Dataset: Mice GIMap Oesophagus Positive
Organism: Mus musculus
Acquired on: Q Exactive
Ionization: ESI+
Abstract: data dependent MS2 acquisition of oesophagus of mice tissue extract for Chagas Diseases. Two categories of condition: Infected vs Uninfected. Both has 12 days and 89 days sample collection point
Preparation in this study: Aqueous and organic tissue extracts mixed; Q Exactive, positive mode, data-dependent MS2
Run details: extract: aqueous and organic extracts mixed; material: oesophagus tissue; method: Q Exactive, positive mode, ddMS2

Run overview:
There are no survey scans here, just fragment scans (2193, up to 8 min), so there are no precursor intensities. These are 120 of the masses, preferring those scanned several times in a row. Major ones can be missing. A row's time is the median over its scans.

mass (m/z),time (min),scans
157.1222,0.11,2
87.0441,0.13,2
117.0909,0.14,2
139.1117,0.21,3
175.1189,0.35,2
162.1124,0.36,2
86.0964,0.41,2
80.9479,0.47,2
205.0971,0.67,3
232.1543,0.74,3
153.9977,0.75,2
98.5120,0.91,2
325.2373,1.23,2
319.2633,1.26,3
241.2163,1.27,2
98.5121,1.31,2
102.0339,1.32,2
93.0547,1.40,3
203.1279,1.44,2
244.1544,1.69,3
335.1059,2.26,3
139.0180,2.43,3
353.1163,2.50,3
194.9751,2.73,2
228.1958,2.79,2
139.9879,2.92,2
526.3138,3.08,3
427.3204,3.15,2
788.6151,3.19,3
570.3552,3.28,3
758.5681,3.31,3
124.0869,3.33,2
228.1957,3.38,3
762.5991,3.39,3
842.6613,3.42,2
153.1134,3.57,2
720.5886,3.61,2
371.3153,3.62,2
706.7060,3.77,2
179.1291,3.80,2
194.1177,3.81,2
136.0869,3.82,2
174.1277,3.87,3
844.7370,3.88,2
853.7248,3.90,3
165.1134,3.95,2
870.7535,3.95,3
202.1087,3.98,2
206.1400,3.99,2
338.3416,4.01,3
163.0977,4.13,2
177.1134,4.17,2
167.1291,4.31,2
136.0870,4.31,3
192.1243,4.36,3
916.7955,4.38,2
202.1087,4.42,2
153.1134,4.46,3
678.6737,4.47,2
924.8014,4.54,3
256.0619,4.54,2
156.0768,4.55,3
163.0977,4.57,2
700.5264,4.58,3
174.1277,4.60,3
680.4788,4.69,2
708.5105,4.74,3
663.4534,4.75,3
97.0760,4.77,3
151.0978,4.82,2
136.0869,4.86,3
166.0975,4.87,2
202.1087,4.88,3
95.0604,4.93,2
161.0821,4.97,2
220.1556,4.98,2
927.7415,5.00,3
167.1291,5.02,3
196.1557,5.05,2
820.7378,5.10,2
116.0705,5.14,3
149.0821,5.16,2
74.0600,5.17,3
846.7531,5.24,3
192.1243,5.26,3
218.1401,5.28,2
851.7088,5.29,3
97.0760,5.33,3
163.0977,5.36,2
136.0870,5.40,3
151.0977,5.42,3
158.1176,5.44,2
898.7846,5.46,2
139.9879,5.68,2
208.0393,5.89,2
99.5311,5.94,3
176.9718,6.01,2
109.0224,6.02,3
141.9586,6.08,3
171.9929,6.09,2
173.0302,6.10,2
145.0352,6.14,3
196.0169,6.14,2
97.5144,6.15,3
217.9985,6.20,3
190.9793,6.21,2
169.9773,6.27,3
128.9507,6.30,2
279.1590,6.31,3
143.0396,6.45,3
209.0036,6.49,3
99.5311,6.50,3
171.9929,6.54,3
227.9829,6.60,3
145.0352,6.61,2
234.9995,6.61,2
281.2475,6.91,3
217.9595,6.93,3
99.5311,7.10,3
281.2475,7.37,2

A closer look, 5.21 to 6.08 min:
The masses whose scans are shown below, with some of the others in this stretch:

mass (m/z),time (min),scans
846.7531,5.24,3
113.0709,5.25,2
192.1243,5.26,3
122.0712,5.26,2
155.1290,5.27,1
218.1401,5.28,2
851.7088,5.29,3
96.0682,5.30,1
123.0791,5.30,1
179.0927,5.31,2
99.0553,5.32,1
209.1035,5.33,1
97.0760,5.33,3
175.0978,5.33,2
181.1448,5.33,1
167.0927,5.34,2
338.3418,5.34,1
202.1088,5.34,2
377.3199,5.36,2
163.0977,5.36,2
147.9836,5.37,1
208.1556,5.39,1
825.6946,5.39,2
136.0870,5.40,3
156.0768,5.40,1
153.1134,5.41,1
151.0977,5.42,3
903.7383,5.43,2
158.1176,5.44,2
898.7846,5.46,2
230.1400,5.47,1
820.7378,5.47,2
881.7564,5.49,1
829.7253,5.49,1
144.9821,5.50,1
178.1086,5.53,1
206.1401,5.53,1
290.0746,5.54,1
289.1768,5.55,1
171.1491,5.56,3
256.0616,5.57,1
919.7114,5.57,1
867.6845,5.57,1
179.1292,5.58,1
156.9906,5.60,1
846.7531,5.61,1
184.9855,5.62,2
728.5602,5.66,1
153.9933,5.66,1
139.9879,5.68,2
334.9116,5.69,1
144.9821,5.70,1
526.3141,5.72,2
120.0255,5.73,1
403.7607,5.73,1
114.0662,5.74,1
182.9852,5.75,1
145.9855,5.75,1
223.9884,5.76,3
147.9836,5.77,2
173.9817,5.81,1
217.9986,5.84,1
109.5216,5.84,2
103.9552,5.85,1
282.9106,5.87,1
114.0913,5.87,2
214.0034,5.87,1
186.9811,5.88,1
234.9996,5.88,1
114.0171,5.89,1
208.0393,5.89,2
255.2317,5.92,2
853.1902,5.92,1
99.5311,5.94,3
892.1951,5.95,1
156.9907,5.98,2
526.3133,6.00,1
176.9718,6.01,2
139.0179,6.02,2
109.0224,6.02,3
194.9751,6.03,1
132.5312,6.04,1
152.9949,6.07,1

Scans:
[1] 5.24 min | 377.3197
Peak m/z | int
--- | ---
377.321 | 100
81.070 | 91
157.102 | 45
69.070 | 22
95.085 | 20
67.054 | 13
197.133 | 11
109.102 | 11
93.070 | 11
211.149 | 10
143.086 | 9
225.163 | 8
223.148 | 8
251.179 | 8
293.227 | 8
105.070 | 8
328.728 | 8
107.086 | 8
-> Tentative composition C28H41+.
Peak formulas, by exact mass: 67.054: C5H7+; 69.070: C5H9+; 81.070: C6H9+; 93.070: C7H9+; 95.085: C7H11+; 105.070: C8H9+; 107.086: C8H11+; 109.102: C8H13+; 143.086: C11H11+; 157.102: C12H13+; 197.133: C15H17+; 211.149: C16H19+; 223.148: C17H19+; 225.163: C17H21+; 251.179: C19H23+; 293.227: C22H29+ (C6H12 lost); 377.321: precursor

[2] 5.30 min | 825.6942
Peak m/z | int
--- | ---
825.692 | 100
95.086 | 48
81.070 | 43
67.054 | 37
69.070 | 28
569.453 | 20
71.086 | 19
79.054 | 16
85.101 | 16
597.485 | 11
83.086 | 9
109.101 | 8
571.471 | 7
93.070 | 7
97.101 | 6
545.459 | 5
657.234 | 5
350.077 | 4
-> Ion C51H94NaO6+, likely [M+Na]+ of C51H94O6; structure open. Likely class: Glycerolipids.
Peak formulas, by exact mass: 67.054: C5H7+; 69.070: C5H9+; 71.086: C5H11+; 79.054: C6H7+; 81.070: C6H9+; 83.086: C6H11+; 85.101: C6H13+; 93.070: C7H9+; 95.086: C7H11+; 97.101: C7H13+; 109.101: C8H13+; 569.453: C35H62NaO4+; 597.485: C37H66NaO4+; 825.692: precursor

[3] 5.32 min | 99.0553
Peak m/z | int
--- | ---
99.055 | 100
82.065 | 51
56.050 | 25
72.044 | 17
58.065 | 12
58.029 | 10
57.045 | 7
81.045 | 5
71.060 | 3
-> Ion C4H7N2O+, likely [M+H]+ of C4H6N2O; structure open.
Peak formulas, by exact mass: 56.050: C3H6N+ (HNCO lost); 57.045: C2H5N2+ (C2H2O lost); 58.029: C2H4NO+ (C2H3N lost); 71.060: C3H7N2+ (CO lost); 72.044: C3H6NO+ (HCN lost); 81.045: C4H5N2+ (H2O lost); 99.055: precursor

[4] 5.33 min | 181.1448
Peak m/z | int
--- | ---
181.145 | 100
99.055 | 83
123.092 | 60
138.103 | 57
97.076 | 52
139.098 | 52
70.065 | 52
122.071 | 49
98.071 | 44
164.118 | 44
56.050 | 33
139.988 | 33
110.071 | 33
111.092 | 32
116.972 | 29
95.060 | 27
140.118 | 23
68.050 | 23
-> The ion is C9H17N4+.
Peak formulas, by exact mass: 56.050: C3H6N+; 68.050: C4H6N+; 70.065: C4H8N+; 95.060: C5H7N2+ (C4H10N2 lost); 97.076: C5H9N2+ (C4H8N2 lost); 98.071: C4H8N3+ (C5H9N lost); 110.071: C5H8N3+ (C4H9N lost); 111.092: C6H11N2+ (C3H6N2 lost); 122.071: C6H8N3+ (C3H9N lost); 123.092: C7H11N2+ (C2H6N2 lost); 138.103: C7H12N3+ (C2H5N lost); 139.098: C6H11N4+ (C3H6 lost); 140.118: C7H14N3+ (C2H3N lost); 164.118: C9H14N3+ (NH3 lost); 181.145: precursor

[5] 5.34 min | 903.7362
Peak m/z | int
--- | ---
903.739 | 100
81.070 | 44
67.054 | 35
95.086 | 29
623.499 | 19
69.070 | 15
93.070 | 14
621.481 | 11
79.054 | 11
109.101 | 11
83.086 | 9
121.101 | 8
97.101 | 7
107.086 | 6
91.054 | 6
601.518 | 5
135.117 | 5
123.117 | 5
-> Fragments with one fitting formula: 135.117 C10H15+, 123.117 C9H15+, 121.101 C9H13+, 109.101 C8H13+, 107.086 C8H11+, 97.101 C7H13+, 95.086 C7H11+, 93.070 C7H9+, 91.054 C7H7+, 83.086 C6H11+, 81.070 C6H9+, 79.054 C6H7+, 69.070 C5H9+, 67.054 C5H7+. No confident formula. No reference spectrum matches.

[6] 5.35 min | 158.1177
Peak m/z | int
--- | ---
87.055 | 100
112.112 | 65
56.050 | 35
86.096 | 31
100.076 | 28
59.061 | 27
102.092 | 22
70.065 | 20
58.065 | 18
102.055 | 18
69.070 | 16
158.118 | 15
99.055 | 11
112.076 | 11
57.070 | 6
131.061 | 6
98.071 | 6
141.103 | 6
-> Ion C8H16NO2+, likely [M+H]+ of C8H15NO2; structure open.
Possible structures for C8H15NO2 [M+H]+ (probability): 2-(ethenylamino)-4-methylpentanoic acid, C=CNC(CC(C)C)C(=O)O, p=0.12; 2-methyl-4-(2-methylpropyl)-1,3-oxazolidin-5-one, CC(C)CC1NC(C)OC1=O, p=0.04; something else, p=0.84
Peak formulas, by exact mass: 56.050: C3H6N+; 57.070: C4H9+; 58.065: C3H8N+; 69.070: C5H9+ (C3H7NO2 lost); 70.065: C4H8N+ (C4H8O2 lost); 86.096: C5H12N+ (C3H4O2 lost); 100.076: C5H10NO+ (C3H6O lost); 102.055: C4H8NO2+ (C4H8 lost); 102.092: C5H12NO+ (C3H4O lost); 112.076: C6H10NO+ (C2H6O lost); 112.112: C7H14N+ (CH2O2 lost); 158.118: precursor

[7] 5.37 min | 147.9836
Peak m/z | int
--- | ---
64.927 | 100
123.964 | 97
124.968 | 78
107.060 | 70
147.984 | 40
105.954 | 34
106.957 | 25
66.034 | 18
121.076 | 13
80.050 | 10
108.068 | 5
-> Likely inorganic or metal-containing ion. A better scan would help confirm this.

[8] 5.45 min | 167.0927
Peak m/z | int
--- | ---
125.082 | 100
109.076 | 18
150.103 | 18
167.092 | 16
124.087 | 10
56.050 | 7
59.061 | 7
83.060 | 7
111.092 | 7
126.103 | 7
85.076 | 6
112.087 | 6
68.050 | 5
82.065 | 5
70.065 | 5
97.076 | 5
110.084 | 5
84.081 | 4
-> Ion C7H11N4O+, likely [M+H]+ of C7H10N4O; structure open. Likely class: Organonitrogen compounds.
Possible structures for C7H10N4O [M+H]+ (probability): CC(=O)Nc1nc(C)nc(C)n1 (in silico), p=0.09; CC(=O)Nc1nnc(C)c(C)n1 (in silico), p=0.05; N-(4-amino-2-methylpyrimidin-5-yl)acetamide, CC(=O)Nc1cnc(C)nc1N, p=0.04; something else, p=0.82
Peak formulas, by exact mass: 56.050: C3H6N+; 59.061: C2H7N2+; 68.050: C4H6N+ (C3H5N3O lost); 70.065: C4H8N+ (C3H3N3O lost); 82.065: C5H8N+ (C2H3N3O lost); 83.060: C4H7N2+ (C3H4N2O lost); 84.081: C5H10N+ (C2HN3O lost); 85.076: C4H9N2+ (C3H2N2O lost); 97.076: C5H9N2+ (C2H2N2O lost); 109.076: C6H9N2+ (CH2N2O lost); 111.092: C6H11N2+ (CN2O lost); 112.087: C5H10N3+ (C2HNO lost); 124.087: C6H10N3+ (HNCO lost); 125.082: C5H9N4+ (C2H2O lost); 167.092: precursor

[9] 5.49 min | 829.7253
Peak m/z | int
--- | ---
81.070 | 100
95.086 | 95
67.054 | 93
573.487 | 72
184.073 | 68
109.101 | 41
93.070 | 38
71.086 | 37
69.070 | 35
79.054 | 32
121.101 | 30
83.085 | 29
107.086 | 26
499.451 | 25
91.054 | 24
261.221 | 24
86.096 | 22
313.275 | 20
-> Fragments with one fitting formula: 121.101 C9H13+, 109.101 C8H13+, 107.086 C8H11+, 95.086 C7H11+, 93.070 C7H9+, 91.054 C7H7+, 86.096 C5H12N+, 83.085 C6H11+, 81.070 C6H9+, 79.054 C6H7+, 71.086 C5H11+, 69.070 C5H9+, 67.054 C5H7+. Often a marker: 91.054 (benzyl or tropylium); isomers are possible. No confident formula. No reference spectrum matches.

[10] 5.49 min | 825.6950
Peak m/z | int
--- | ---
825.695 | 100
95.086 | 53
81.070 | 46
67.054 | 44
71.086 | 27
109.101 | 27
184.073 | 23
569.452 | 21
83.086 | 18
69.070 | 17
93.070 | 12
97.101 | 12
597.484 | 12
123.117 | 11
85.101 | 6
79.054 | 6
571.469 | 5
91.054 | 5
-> Fragments with one fitting formula: 123.117 C9H15+, 109.101 C8H13+, 97.101 C7H13+, 95.086 C7H11+, 93.070 C7H9+, 91.054 C7H7+, 85.101 C6H13+, 83.086 C6H11+, 81.070 C6H9+, 79.054 C6H7+, 71.086 C5H11+, 69.070 C5H9+, 67.054 C5H7+. No confident formula. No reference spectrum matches.

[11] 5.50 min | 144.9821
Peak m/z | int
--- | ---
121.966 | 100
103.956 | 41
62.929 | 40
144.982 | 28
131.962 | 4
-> Likely inorganic or metal-containing ion.

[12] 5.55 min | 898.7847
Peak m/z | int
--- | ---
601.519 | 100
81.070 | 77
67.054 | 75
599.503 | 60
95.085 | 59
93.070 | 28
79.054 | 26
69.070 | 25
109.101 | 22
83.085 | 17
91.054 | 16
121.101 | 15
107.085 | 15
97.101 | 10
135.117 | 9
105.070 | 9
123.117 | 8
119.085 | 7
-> Level 3: TG 54:5 | C57H100O6 | [M+NH4]+.
Peak formulas, by exact mass: 67.054: C5H7+; 69.070: C5H9+; 79.054: C6H7+; 81.070: C6H9+; 83.085: C6H11+; 91.054: C7H7+; 93.070: C7H9+; 95.085: C7H11+; 97.101: C7H13+; 105.070: C8H9+; 107.085: C8H11+; 109.101: C8H13+; 119.085: C9H11+; 121.101: C9H13+; 123.117: C9H15+; 135.117: C10H15+; 599.503: C39H67O4+; 601.519: C39H69O4+

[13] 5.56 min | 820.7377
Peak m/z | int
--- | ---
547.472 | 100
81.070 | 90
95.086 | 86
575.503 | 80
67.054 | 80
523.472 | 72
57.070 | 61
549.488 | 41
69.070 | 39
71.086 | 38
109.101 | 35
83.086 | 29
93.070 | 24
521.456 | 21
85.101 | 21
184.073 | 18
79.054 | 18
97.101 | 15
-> This mass peaks at the same time as that of scan 2, and together they fit one molecule, C51H94O6, as [M+Na]+ there and [M+NH4]+ here. Lipid: TG 48:2 (C51H94O6, [M+NH4]+). Only the total of carbons and double bonds is known.
Peak formulas, by exact mass: 57.070: C4H9+; 67.054: C5H7+; 69.070: C5H9+; 71.086: C5H11+; 79.054: C6H7+; 81.070: C6H9+; 83.086: C6H11+; 85.101: C6H13+; 93.070: C7H9+; 95.086: C7H11+; 97.101: C7H13+; 109.101: C8H13+; 521.456: C33H61O4+; 523.472: C33H63O4+; 547.472: C35H63O4+; 549.488: C35H65O4+; 575.503: C37H67O4+

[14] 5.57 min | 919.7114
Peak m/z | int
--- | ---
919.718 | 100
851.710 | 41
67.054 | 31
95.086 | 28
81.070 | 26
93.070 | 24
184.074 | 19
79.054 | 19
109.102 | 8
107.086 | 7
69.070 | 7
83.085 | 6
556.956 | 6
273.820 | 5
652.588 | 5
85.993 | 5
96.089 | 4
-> Fragments with one fitting formula: 107.086 C8H11+, 95.086 C7H11+, 93.070 C7H9+, 83.085 C6H11+, 81.070 C6H9+, 79.054 C6H7+, 69.070 C5H9+, 67.054 C5H7+. No confident formula. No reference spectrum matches.

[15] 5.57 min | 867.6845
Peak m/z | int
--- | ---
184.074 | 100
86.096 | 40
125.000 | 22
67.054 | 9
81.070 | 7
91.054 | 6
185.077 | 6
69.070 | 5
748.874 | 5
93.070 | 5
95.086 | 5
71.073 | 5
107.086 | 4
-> Fragments with one fitting formula: 91.054 C7H7+, 86.096 C5H12N+, 81.070 C6H9+, 69.070 C5H9+, 67.054 C5H7+. No confident formula. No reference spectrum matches.

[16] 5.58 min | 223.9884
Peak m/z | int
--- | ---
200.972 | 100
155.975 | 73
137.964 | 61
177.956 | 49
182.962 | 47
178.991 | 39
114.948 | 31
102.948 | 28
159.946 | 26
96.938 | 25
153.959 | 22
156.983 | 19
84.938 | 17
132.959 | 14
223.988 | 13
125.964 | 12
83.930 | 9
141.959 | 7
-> Likely inorganic or metal-containing ion.

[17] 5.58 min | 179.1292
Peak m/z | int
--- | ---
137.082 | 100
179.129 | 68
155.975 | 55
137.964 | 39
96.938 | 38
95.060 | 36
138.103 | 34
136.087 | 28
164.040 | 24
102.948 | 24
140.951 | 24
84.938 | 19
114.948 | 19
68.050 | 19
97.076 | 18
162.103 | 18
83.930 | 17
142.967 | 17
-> The ion is C9H15N4+.

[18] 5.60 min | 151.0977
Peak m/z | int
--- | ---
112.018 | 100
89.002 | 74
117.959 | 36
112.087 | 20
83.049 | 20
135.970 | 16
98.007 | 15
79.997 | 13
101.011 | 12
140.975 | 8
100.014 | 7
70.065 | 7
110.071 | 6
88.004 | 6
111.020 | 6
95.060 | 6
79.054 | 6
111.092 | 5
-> The ion is C7H11N4+. A better scan would help confirm this. Some main peaks are unassigned, so the spectrum may be mixed.

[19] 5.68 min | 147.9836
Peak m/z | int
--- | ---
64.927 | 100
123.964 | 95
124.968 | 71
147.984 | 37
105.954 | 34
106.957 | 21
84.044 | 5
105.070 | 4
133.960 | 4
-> Likely inorganic or metal-containing ion.

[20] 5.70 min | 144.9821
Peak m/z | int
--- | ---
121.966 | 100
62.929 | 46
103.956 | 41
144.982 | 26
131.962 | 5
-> Likely inorganic or metal-containing ion.

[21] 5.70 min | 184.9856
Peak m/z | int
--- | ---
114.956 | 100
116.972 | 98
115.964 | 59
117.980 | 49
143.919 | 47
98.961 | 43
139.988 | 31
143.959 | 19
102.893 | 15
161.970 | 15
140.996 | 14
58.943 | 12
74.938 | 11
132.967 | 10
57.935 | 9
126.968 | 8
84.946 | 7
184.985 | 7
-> Likely inorganic or metal-containing ion.

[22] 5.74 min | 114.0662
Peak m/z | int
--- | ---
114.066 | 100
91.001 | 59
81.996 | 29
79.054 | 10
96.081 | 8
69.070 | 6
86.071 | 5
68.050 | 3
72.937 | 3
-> The ion is C4H8N3O+. A better scan would help confirm this.

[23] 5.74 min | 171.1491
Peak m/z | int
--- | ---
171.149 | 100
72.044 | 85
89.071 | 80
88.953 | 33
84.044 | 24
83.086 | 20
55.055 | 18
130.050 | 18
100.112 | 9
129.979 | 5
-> Ion C9H19N2O+, likely [M+H]+ of C9H18N2O; structure open.
Possible structures for C9H18N2O [M+H]+ (probability): 3-Cyclohexyl-1,1-dimethylurea, CN(C)C(=O)NC1CCCCC1, p=0.47; something else, p=0.53
Peak formulas, by exact mass: 55.055: C4H7+; 72.044: C3H6NO+ (C6H13N lost); 83.086: C6H11+ (C3H8N2O lost); 84.044: C4H6NO+ (C5H13N lost); 89.071: C3H9N2O+ (C6H10 lost); 100.112: C6H14N+ (C3H5NO lost); 171.149: precursor

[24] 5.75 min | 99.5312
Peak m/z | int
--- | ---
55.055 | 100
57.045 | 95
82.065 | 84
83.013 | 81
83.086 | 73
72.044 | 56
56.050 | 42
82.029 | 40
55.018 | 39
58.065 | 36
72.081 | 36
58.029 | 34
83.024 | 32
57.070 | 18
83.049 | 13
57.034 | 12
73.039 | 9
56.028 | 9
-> No confident formula. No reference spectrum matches.

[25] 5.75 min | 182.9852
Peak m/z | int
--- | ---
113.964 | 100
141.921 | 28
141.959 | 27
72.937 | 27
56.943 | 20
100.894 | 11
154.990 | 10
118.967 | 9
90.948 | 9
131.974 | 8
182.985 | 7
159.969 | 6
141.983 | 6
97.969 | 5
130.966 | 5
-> Likely inorganic or metal-containing ion.

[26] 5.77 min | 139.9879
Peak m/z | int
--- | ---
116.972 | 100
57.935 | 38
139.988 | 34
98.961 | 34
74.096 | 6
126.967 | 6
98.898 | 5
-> Likely inorganic or metal-containing ion. A better scan would help confirm this.

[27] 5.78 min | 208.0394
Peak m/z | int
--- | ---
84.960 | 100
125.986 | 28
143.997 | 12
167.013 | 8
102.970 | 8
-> Reads as calcium adduct ion (CaC7H10N3O2+).

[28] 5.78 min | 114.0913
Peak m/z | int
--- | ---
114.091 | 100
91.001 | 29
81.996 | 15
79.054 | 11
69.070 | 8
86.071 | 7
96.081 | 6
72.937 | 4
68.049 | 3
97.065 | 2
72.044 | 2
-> The ion is C6H12NO+.

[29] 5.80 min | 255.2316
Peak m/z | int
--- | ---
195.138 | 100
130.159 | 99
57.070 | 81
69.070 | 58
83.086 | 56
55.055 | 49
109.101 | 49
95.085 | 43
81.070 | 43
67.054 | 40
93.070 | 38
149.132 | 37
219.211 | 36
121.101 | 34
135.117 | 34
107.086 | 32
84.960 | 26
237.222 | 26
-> The ion is C16H31O2+. Likely class: Fatty Acyls.
Peak formulas, by exact mass: 55.055: C4H7+; 57.070: C4H9+; 67.054: C5H7+; 69.070: C5H9+; 81.070: C6H9+; 83.086: C6H11+; 93.070: C7H9+; 95.085: C7H11+; 107.086: C8H11+; 109.101: C8H13+; 121.101: C9H13+; 135.117: C10H15+; 219.211: C16H27+ (2 H2O lost); 237.222: C16H29O+ (H2O lost)

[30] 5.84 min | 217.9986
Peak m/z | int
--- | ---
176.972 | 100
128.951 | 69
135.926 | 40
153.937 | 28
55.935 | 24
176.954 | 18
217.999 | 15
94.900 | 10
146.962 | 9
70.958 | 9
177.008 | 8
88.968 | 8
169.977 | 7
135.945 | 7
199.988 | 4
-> Likely inorganic or metal-containing ion.

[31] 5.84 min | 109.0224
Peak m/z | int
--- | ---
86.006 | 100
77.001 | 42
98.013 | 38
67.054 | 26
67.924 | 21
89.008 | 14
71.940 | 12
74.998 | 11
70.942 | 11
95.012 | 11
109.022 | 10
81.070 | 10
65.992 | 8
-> No confident formula. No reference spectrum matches.

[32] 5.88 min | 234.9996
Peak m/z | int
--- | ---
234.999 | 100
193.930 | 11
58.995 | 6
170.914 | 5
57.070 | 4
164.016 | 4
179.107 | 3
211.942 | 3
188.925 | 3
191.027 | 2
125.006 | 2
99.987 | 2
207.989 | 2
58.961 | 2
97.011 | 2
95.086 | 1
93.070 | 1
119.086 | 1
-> Ion C10H7N2OS2+, likely [M+H]+ of C10H6N2OS2; structure open.

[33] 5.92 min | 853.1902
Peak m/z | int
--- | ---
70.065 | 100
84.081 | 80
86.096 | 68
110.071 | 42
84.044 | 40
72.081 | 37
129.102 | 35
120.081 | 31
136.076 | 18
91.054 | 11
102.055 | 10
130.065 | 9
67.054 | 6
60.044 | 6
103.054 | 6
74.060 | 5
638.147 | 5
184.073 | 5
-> Fragments with one fitting formula: 136.076 C8H10NO+, 130.065 C9H8N+, 129.102 C6H13N2O+, 120.081 C8H10N+, 110.071 C5H8N3+, 103.054 C8H7+, 102.055 C4H8NO2+, 91.054 C7H7+, 86.096 C5H12N+, 84.081 C5H10N+, 84.044 C4H6NO+, 74.060 C3H8NO+, 72.081 C4H10N+, 70.065 C4H8N+, 67.054 C5H7+, 60.044 C2H6NO+. Often a marker: 136.076 (tyrosine immonium), 120.081 (phenylalanine immonium), 110.071 (histidine immonium); isomers are possible. No confident formula. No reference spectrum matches.

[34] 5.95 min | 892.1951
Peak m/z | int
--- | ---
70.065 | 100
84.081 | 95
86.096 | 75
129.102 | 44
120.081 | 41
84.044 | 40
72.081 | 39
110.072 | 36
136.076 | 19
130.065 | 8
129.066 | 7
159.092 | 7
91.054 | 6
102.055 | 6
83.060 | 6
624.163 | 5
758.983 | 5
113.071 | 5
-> Fragments with one fitting formula: 159.092 C10H11N2+, 136.076 C8H10NO+, 130.065 C9H8N+, 129.102 C6H13N2O+, 129.066 C5H9N2O2+, 120.081 C8H10N+, 110.072 C5H8N3+, 102.055 C4H8NO2+, 91.054 C7H7+, 86.096 C5H12N+, 84.081 C5H10N+, 84.044 C4H6NO+, 83.060 C4H7N2+, 72.081 C4H10N+, 70.065 C4H8N+. Often a marker: 136.076 (tyrosine immonium), 120.081 (phenylalanine immonium), 110.072 (histidine immonium); isomers are possible. No confident formula. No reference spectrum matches.

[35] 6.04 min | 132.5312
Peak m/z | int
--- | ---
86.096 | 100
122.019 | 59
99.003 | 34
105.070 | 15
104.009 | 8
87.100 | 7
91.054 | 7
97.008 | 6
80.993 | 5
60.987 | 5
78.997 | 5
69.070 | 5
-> No confident formula. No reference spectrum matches.

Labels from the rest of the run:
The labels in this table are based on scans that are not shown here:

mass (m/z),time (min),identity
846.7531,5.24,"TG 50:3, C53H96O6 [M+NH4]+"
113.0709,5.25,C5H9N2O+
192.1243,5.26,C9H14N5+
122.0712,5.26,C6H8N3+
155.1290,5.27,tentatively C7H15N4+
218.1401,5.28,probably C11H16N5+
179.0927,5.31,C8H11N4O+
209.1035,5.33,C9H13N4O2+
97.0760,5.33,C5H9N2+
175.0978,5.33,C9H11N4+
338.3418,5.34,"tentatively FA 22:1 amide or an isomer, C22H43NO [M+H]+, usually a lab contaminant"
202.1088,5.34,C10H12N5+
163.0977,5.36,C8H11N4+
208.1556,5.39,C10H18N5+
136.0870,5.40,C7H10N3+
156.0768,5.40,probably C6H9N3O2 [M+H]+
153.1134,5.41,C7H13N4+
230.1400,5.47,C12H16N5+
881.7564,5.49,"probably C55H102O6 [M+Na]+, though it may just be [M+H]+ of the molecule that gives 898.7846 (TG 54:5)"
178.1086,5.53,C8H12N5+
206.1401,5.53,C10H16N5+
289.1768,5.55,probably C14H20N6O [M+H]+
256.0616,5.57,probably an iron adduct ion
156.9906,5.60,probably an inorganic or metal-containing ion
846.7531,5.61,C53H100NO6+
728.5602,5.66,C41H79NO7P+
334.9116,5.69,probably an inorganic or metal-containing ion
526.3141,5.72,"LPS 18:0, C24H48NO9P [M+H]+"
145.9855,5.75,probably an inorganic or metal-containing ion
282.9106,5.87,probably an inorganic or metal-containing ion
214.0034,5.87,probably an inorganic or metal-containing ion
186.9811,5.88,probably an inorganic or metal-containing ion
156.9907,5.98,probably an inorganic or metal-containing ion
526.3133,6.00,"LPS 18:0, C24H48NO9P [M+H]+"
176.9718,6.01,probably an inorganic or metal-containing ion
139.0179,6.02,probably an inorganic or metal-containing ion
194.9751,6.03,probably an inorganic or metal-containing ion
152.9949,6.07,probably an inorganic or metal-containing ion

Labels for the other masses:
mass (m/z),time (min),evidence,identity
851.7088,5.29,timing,probably [M+Na]+ of the molecule that gives 846.7531 (TG 50:3)
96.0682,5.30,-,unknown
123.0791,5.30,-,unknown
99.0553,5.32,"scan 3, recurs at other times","probably C4H6N2O [M+H]+ (perhaps background, or a peak's tail)"
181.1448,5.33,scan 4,C9H17N4+
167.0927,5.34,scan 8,probably C7H10N4O [M+H]+
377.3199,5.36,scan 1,tentatively C28H41+
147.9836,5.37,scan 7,probably an inorganic or metal-containing ion
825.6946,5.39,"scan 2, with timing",probably [M+Na]+ of the molecule that gives 820.7378 (TG 48:2)
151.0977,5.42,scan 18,probably C7H11N4+ (the spectrum may be mixed)
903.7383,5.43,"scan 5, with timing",probably [M+Na]+ of the molecule that gives 898.7846 (TG 54:5)
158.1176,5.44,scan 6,probably C8H15NO2 [M+H]+
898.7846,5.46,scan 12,"TG 54:5, C57H100O6 [M+NH4]+"
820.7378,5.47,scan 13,"TG 48:2, C51H94O6 [M+NH4]+"
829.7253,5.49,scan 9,unknown
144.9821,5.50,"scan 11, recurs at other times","probably an inorganic or metal-containing ion (perhaps background, or a peak's tail)"
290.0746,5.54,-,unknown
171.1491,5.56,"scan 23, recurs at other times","probably C9H18N2O [M+H]+ (perhaps background, or a peak's tail)"
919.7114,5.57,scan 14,unknown
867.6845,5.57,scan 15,unknown
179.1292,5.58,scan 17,probably C9H15N4+
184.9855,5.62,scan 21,probably an inorganic or metal-containing ion
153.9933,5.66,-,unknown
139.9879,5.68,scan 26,probably an inorganic or metal-containing ion
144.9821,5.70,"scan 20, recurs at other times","probably an inorganic or metal-containing ion (perhaps background, or a peak's tail)"
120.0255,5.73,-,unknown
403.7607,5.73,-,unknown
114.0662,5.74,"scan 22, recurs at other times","probably C4H8N3O+ (perhaps background, or a peak's tail)"
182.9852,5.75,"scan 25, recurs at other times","probably an inorganic or metal-containing ion (perhaps background, or a peak's tail)"
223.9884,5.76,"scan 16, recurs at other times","probably an inorganic or metal-containing ion (perhaps background, or a peak's tail)"
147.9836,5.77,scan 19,probably an inorganic or metal-containing ion
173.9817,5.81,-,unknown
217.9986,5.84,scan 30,probably an inorganic or metal-containing ion
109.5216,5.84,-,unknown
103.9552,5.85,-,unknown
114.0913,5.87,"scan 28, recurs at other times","probably C6H12NO+ (perhaps background, or a peak's tail)"
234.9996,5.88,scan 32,probably C10H6N2OS2 [M+H]+
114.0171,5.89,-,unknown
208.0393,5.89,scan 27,probably a calcium adduct ion
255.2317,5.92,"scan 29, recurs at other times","C16H31O2+ (perhaps background, or a peak's tail)"
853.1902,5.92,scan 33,unknown
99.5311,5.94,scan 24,unknown
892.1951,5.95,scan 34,unknown
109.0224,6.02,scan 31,unknown
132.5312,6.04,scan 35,unknown

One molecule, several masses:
- At 5.24 min, 2 masses probably come from one molecule, TG 50:3 (C53H96O6): 846.7531 [M+NH4]+ and 851.7088 [M+Na]+.
- At 5.46 min, 2 masses probably come from one molecule, TG 54:5 (C57H100O6): 898.7846 [M+NH4]+ and 903.7383 [M+Na]+.
- At 5.47 min, 2 masses probably come from one molecule, TG 48:2 (C51H94O6): 820.7378 [M+NH4]+ and 825.6946 [M+Na]+.